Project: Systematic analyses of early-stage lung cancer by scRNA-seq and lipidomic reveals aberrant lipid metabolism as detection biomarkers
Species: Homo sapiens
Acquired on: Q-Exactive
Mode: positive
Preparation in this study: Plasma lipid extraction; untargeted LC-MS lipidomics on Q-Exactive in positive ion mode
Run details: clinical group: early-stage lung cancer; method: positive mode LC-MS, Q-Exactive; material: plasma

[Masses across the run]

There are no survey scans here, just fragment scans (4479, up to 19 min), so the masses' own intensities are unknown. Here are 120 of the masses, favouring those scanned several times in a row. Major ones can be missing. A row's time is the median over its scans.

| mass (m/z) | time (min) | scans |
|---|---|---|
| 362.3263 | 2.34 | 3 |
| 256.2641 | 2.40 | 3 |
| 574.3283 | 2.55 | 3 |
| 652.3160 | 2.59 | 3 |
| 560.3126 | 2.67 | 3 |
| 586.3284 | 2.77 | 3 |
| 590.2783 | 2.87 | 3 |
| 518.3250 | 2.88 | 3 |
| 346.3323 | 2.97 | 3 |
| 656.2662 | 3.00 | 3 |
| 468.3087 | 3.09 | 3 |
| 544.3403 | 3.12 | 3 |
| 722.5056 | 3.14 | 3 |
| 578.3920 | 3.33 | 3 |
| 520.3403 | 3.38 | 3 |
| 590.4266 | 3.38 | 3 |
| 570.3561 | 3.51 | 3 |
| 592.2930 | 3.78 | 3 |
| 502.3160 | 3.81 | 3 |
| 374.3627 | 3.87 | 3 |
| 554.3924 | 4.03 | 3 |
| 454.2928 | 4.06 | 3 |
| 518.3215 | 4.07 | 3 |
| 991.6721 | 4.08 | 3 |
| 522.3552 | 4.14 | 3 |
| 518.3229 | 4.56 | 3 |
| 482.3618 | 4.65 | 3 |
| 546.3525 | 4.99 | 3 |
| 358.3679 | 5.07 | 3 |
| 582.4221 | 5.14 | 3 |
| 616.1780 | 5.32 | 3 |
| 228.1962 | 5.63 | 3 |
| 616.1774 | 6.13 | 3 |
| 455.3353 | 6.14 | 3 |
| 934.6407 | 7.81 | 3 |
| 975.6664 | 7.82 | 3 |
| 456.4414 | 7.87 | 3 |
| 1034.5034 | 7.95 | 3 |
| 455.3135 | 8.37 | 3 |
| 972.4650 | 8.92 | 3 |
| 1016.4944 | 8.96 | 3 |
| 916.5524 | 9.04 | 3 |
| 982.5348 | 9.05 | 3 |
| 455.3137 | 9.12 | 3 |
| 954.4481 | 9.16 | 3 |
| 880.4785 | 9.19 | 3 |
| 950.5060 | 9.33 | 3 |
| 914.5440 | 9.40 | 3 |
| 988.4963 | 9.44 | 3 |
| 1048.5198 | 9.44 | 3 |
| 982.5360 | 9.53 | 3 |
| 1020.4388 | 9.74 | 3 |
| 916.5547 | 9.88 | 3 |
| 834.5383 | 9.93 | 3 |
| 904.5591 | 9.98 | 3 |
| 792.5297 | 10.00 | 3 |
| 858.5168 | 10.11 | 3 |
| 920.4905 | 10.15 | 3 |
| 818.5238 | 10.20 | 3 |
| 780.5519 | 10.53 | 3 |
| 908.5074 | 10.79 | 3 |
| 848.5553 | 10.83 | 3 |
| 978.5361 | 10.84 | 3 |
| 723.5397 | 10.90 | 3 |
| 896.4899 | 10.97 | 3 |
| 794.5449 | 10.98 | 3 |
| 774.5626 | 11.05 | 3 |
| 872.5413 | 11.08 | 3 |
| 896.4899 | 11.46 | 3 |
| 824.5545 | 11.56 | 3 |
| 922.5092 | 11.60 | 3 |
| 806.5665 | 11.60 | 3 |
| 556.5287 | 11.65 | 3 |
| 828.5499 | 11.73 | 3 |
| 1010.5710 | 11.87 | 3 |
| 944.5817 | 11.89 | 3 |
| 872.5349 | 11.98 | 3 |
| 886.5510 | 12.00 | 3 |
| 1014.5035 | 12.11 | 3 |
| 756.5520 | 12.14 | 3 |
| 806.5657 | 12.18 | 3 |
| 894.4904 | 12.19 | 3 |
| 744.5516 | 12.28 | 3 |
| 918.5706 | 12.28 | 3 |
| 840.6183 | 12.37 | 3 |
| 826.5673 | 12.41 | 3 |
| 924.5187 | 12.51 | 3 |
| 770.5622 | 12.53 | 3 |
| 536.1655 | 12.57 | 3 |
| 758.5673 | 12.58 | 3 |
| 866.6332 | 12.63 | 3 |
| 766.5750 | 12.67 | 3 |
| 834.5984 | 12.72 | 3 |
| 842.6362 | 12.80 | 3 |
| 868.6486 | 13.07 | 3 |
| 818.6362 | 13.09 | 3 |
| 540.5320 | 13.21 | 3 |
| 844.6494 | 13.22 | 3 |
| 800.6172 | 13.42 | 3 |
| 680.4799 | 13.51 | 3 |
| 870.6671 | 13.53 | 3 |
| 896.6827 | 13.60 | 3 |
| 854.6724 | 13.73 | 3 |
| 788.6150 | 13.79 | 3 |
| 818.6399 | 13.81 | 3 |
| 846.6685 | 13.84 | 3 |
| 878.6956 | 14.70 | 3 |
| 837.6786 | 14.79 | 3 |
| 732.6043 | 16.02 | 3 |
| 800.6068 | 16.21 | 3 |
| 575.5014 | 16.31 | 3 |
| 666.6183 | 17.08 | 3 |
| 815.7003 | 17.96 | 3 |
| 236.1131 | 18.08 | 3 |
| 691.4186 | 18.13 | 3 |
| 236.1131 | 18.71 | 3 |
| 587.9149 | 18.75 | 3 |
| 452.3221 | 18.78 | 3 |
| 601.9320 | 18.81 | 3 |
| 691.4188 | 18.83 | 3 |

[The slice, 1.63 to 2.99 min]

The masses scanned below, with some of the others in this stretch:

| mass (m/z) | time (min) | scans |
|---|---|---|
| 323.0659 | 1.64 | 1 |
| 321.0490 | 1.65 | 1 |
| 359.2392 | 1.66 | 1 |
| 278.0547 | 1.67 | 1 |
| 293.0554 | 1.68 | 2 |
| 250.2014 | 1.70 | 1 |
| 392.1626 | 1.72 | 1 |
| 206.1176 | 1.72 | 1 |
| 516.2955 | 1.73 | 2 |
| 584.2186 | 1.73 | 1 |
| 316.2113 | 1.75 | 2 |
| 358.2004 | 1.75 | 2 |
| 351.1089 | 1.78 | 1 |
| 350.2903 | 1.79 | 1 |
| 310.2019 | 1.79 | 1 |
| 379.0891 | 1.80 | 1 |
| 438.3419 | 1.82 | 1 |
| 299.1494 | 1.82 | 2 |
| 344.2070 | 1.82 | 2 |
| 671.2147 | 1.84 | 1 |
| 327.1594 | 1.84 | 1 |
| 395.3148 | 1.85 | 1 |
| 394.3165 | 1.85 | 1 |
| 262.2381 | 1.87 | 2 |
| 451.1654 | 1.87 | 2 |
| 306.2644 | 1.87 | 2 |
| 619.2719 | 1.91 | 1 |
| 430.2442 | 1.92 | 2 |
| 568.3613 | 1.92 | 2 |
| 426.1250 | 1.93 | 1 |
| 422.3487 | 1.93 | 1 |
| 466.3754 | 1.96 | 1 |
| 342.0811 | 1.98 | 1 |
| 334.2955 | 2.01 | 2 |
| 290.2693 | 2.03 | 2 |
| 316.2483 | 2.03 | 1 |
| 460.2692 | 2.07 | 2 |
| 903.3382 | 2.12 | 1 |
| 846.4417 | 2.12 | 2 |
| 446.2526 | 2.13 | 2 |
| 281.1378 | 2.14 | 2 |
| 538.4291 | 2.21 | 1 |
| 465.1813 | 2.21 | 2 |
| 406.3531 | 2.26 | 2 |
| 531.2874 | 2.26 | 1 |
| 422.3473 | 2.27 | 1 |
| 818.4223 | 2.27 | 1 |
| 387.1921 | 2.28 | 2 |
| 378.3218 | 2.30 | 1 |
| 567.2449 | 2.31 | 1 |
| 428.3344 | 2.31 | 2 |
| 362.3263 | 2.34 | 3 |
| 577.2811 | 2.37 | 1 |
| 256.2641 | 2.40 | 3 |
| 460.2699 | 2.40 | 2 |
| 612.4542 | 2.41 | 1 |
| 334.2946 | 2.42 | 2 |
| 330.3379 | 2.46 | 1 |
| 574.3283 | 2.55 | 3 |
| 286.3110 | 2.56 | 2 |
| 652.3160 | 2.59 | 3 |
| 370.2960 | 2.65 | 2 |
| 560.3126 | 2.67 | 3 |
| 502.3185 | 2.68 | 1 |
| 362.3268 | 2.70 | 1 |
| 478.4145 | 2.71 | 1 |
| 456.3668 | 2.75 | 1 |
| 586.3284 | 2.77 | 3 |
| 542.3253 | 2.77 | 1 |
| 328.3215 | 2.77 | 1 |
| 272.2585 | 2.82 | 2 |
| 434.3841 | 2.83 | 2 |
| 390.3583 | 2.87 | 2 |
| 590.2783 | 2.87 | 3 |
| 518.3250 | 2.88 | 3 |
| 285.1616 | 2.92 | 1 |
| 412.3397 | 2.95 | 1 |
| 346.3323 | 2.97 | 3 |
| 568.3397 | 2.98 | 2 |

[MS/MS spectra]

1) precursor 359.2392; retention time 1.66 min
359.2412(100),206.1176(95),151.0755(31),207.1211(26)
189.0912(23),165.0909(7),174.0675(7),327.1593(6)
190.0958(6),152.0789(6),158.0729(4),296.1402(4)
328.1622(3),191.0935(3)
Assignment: The ion is C17H36NaO6+. This ion alone may not settle the call.

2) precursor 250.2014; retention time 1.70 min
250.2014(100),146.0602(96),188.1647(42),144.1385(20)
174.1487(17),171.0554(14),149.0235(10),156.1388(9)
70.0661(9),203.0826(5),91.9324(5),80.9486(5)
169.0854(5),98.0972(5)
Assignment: No annotation.

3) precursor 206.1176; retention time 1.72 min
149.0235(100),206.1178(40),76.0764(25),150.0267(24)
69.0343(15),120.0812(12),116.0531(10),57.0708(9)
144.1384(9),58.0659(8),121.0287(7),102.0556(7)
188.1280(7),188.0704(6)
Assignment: Ion formula probably C12H16NO2+. Some main peaks are unassigned, so the spectrum may be mixed.

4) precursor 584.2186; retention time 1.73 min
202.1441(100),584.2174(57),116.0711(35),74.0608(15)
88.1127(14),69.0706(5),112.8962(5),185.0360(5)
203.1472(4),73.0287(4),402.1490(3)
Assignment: Small ions: 116.0711 C5H10NO2+, 88.1127 C5H14N+, 74.0608 C3H8NO+, 69.0706 C5H9+.

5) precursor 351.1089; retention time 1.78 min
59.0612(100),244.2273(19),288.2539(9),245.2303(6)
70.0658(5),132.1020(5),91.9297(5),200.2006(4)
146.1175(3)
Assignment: Tentative formulas, best first: C18H15N4O4+ 0.09. Small ions: 70.0658 C4H8N+, 59.0612 C2H7N2+.

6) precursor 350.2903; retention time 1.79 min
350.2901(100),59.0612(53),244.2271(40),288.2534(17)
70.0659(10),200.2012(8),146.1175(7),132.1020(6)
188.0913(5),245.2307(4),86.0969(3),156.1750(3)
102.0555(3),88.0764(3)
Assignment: Likely formula C18H39NO5 ([M+H]+, ion C18H40NO5+). Confidence 0.72.
Peak formulas, by exact mass: 70.0659 C4H8N+ | 86.0969 C5H12N+ | 88.0764 C4H10NO+ | 102.0555 C4H8NO2+ | 132.1020 C6H14NO2+ | 146.1175 C7H16NO2+ | 156.1750 C10H22N+ | 200.2012 C12H26NO+ | 244.2271 C14H30NO2+ | 288.2534 C16H34NO3+ (C2H6O2 lost) | 350.2901 precursor
Chance of each structure for C18H39NO5 [M+H]+: CCCCCCCCN(CCOCCO)CCOCCOCCO (in silico) (0.12) | CCCCCCCCN(CCO)CCOCCOCCOCCO (0.06) | not listed (0.82)

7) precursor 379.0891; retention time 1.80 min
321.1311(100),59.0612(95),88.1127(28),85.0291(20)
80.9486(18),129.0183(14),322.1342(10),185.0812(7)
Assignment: Small ions: 88.1127 C5H14N+, 85.0291 C4H5O2+, 59.0612 C2H7N2+.

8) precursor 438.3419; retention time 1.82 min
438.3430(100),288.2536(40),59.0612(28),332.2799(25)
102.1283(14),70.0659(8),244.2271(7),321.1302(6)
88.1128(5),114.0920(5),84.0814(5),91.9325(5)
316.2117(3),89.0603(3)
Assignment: Likely formula C22H47NO7 ([M+H]+, ion C22H48NO7+). Confidence 0.75.
Peak formulas, by exact mass: 70.0659 C4H8N+ | 84.0814 C5H10N+ | 88.1128 C5H14N+ | 89.0603 C4H9O2+ | 102.1283 C6H16N+ | 114.0920 C6H12NO+ | 244.2271 C14H30NO2+ | 288.2536 C16H34NO3+ | 332.2799 C18H38NO4+ | 438.3430 precursor
Chance of each structure for C22H47NO7 [M+H]+: CCCCCCCCN(CCOCCOCCO)CCOCCOCCOCCO (in silico) (0.19) | not listed (0.81)

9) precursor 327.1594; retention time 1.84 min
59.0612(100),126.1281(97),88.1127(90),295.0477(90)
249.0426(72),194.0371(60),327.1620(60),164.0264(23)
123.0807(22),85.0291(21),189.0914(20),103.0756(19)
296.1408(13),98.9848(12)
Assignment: Likely metal adduct ion. Confidence 0.56.

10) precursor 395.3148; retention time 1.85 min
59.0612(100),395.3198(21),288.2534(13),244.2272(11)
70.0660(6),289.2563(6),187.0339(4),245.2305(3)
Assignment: Small ions: 70.0660 C4H8N+, 59.0612 C2H7N2+.

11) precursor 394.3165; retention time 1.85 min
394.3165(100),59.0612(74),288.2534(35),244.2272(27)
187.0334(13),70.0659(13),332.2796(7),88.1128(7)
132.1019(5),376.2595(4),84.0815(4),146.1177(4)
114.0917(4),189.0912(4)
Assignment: Likely formula C20H43NO6 ([M+H]+, ion C20H44NO6+).

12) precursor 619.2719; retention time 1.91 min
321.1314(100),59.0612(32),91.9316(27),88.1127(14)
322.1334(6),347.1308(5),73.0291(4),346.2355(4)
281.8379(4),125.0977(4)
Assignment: Small ions: 88.1127 C5H14N+, 59.0612 C2H7N2+.

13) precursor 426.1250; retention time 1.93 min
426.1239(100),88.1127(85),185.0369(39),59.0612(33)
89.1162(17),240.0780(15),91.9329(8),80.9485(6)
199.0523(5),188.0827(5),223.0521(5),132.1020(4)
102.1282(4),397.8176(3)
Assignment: Tentative formulas, best first: C16H20N5O9+ 0.21. Small ions: 88.1127 C5H14N+, 59.0612 C2H7N2+.

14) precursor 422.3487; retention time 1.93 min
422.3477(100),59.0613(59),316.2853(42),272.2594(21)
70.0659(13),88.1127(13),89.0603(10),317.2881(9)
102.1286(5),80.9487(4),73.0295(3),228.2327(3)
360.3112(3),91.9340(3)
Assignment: Ion formula probably C22H48NO6+. Confidence 0.61.
Peak formulas, by exact mass: 70.0659 C4H8N+ | 73.0295 C3H5O2+ | 88.1127 C5H14N+ | 102.1286 C6H16N+ | 228.2327 C14H30NO+ | 272.2594 C16H34NO2+ | 316.2853 C18H38NO3+ | 360.3112 C20H42NO4+ (C2H6O2 lost) | 422.3477 precursor
Chance of each structure: CCCCCCCCCC[N+](CCOCCO)(CCOCCO)CCOCCO as [M]+ (in silico) (0.13) | CCCCCCCCCCN(CCOCCOCCO)CCOCCOCCO as [M+H]+ (0.09) | not listed (0.78)

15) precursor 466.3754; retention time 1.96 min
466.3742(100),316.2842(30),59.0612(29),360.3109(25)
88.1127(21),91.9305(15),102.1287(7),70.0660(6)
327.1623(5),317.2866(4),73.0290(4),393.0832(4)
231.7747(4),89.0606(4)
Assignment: Ion formula probably C24H52NO7+. Confidence 0.53.
Peak formulas, by exact mass: 70.0660 C4H8N+ | 73.0290 C3H5O2+ | 88.1127 C5H14N+ | 102.1287 C6H16N+ | 316.2842 C18H38NO3+ | 360.3109 C20H42NO4+ | 466.3742 precursor

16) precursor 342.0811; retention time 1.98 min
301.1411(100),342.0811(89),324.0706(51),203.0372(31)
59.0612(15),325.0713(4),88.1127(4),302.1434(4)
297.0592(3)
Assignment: The ion is C18H14ClFN3O+.

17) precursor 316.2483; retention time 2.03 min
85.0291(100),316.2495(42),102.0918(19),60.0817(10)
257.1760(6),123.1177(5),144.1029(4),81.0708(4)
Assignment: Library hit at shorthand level: CAR 10:0 | C17H33NO4 | [M+H]+. Branching and the place of the chain on the backbone are not determined.
Peak formulas, by exact mass: 60.0817 C3H10N+ | 81.0708 C6H9+ | 85.0291 C4H5O2+ | 144.1029 C7H14NO2+ | 257.1760 C14H25O4+ (C3H9N lost) | 316.2495 precursor

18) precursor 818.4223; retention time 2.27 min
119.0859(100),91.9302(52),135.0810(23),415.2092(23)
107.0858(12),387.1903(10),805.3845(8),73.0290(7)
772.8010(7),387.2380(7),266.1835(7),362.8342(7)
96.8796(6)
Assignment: Ion formula probably C46H56N7O7+. Confidence 0.55.
Peak formulas, by exact mass: 73.0290 C3H5O2+ | 107.0858 C8H11+ | 119.0859 C9H11+ | 135.0810 C9H11O+ | 266.1835 C9H24N5O4+

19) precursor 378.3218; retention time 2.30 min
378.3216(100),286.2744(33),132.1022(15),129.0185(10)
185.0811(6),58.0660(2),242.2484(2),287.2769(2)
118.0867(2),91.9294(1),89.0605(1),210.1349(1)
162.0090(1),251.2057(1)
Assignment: Likely formula C20H44NO5 ([M]+, ion C20H44NO5+). Confidence 0.89.
Peak formulas, by exact mass: 58.0660 C3H8N+ | 118.0867 C5H12NO2+ | 132.1022 C6H14NO2+ | 242.2484 C15H32NO+ | 286.2744 C17H36NO2+ (C3H8O3 lost) | 378.3216 precursor
Chance of each structure for C20H44NO5 [M]+: CCCCCCCCCCCC[N+](CCO)(CC(O)CO)CC(O)CO (in silico) (0.19) | not listed (0.81)

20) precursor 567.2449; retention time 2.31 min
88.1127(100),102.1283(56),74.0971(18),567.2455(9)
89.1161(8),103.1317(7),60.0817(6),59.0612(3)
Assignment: Small ions: 102.1283 C6H16N+, 88.1127 C5H14N+, 74.0971 C4H12N+, 60.0817 C3H10N+.

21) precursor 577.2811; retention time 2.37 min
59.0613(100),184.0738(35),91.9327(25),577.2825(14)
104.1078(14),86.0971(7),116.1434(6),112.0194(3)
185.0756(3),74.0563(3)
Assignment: Small ions: 116.1434 C7H18N+, 104.1078 C5H14NO+, 86.0971 C5H12N+, 59.0613 C2H7N2+.

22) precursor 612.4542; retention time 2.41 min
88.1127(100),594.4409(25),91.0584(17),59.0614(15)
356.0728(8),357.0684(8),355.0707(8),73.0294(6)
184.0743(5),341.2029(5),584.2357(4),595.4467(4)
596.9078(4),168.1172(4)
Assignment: Small ions: 88.1127 C5H14N+, 73.0294 C3H5O2+, 59.0614 C2H7N2+.

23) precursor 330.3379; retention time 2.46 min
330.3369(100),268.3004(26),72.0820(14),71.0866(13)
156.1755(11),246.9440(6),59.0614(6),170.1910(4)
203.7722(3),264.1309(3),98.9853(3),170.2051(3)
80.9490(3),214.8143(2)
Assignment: The ion is C20H44NO2+. This scan alone may not settle the call. Confidence 0.94.
Peak formulas, by exact mass: 71.0866 C5H11+ | 72.0820 C4H10N+ | 156.1755 C10H22N+ | 170.1910 C11H24N+ | 268.3004 C18H38N+ (C2H6O2 lost) | 330.3369 precursor

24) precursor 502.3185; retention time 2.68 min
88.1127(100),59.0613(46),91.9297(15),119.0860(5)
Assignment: Small ions: 119.0860 C9H11+, 88.1127 C5H14N+, 59.0613 C2H7N2+.

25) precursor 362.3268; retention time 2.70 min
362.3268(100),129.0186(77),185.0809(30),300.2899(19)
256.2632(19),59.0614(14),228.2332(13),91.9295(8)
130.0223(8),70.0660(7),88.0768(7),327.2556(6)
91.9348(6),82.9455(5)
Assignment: Ion formula probably C20H44NO4+.

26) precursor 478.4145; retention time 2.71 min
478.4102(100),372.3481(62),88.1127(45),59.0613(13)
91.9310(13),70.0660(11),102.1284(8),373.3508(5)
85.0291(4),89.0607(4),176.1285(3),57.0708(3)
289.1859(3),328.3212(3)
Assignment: Small ions: 102.1284 C6H16N+, 89.0607 C4H9O2+, 88.1127 C5H14N+, 85.0291 C4H5O2+, 70.0660 C4H8N+, 59.0613 C2H7N2+. Commonly read as 70.0660 (proline immonium), though other structures fit.

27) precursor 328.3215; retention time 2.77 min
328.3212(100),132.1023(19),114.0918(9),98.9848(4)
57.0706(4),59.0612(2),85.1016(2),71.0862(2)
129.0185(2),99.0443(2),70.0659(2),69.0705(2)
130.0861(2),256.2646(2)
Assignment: Ion formula probably C20H42NO2+. Confidence 0.70.
Peak formulas, by exact mass: 57.0706 C4H9+ | 69.0705 C5H9+ | 70.0659 C4H8N+ | 71.0862 C5H11+ | 85.1016 C6H13+ | 99.0443 C5H7O2+ | 114.0918 C6H12NO+ | 130.0861 C6H12NO2+ | 132.1023 C6H14NO2+ | 256.2646 C16H34NO+ (C4H8O lost) | 328.3212 precursor

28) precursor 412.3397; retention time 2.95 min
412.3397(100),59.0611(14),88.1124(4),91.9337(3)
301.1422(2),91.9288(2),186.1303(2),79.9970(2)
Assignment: The ion is C22H47NNaO4+. This ion alone may not settle the call.

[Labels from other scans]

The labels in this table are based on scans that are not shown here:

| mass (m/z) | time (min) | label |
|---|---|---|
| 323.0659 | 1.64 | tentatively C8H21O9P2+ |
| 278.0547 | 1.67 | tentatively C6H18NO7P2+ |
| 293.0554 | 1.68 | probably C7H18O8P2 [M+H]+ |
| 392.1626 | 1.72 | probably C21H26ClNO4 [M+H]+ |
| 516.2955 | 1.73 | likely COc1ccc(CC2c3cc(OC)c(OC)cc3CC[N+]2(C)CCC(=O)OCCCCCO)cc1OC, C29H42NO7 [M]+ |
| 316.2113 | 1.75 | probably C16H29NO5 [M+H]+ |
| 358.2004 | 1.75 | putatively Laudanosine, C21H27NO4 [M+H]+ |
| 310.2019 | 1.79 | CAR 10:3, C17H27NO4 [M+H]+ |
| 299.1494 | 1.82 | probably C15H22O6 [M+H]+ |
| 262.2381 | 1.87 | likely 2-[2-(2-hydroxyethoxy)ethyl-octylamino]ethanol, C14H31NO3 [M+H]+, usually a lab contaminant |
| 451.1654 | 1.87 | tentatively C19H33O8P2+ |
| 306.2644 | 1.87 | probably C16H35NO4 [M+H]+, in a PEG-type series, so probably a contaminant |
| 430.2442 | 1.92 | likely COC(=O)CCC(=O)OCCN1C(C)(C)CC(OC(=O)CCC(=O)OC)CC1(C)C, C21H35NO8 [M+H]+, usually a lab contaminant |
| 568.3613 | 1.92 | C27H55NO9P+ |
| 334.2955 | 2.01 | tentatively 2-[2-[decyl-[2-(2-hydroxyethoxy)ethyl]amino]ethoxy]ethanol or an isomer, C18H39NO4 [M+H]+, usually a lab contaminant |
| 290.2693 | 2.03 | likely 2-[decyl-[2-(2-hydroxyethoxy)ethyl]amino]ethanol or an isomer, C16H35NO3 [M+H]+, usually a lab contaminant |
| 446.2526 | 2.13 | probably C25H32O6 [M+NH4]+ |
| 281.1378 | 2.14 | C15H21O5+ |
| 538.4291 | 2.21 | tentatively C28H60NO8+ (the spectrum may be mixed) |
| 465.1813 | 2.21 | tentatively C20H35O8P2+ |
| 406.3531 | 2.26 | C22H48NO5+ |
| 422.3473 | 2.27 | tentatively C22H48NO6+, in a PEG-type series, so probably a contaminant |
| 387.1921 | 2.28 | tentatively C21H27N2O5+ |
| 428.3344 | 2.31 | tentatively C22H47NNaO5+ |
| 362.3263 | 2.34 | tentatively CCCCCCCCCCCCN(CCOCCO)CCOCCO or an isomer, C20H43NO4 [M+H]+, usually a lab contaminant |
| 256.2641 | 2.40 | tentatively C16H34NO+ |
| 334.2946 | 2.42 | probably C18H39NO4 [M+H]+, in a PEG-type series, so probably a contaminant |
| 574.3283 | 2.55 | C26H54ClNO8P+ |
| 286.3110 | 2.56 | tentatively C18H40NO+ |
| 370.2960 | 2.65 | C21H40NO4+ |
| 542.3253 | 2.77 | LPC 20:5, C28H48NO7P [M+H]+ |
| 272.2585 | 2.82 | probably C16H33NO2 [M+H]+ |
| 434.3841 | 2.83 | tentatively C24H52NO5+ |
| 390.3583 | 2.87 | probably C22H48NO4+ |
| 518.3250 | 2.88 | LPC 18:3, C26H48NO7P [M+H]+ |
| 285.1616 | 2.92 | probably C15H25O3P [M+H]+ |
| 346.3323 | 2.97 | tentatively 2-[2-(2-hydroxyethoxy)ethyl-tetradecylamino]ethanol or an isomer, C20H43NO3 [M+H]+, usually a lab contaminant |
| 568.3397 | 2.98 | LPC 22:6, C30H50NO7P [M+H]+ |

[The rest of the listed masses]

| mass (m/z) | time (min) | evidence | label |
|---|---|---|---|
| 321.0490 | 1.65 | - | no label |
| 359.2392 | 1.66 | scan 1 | probably C17H36NaO6+ |
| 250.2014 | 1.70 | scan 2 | no label |
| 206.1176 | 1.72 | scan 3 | tentatively C12H16NO2+ (the spectrum may be mixed) |
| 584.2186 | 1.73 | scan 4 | no label |
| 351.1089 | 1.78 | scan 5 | no label |
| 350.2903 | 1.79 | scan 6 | probably C18H39NO5 [M+H]+, in a PEG-type series, so probably a contaminant |
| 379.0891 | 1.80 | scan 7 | no label |
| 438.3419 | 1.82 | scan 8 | probably C22H47NO7 [M+H]+, in a PEG-type series, so probably a contaminant |
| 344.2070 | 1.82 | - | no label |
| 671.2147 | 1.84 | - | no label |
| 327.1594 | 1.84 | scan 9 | probably a metal adduct ion |
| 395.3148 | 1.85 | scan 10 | no label |
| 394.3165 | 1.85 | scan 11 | probably C20H43NO6 [M+H]+, in a PEG-type series, so probably a contaminant |
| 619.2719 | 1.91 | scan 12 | no label |
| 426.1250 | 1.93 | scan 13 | no label |
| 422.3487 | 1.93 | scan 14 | tentatively C22H48NO6+, in a PEG-type series, so probably a contaminant |
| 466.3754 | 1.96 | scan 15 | tentatively C24H52NO7+, in a PEG-type series, so probably a contaminant |
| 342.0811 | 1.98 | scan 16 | probably C18H14ClFN3O+ |
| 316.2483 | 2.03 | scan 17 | putatively CAR 10:0, C17H33NO4 [M+H]+ |
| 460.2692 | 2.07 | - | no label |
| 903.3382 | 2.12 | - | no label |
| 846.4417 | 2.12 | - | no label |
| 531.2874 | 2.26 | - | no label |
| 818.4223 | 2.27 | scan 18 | tentatively C46H56N7O7+ |
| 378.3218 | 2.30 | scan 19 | probably C20H44NO5 [M]+, in a PEG-type series, so probably a contaminant |
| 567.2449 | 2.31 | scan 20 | no label |
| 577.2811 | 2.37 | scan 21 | no label |
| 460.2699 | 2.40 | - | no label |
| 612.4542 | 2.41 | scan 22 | no label |
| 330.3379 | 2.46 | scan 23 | probably C20H44NO2+ |
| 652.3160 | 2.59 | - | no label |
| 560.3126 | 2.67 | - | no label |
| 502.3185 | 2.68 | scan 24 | no label |
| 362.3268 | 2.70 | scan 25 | tentatively C20H44NO4+ |
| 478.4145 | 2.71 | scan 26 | no label |
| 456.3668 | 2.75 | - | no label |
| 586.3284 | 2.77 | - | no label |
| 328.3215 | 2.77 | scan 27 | tentatively C20H42NO2+ |
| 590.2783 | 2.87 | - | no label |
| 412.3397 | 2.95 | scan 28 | probably C22H47NNaO4+ |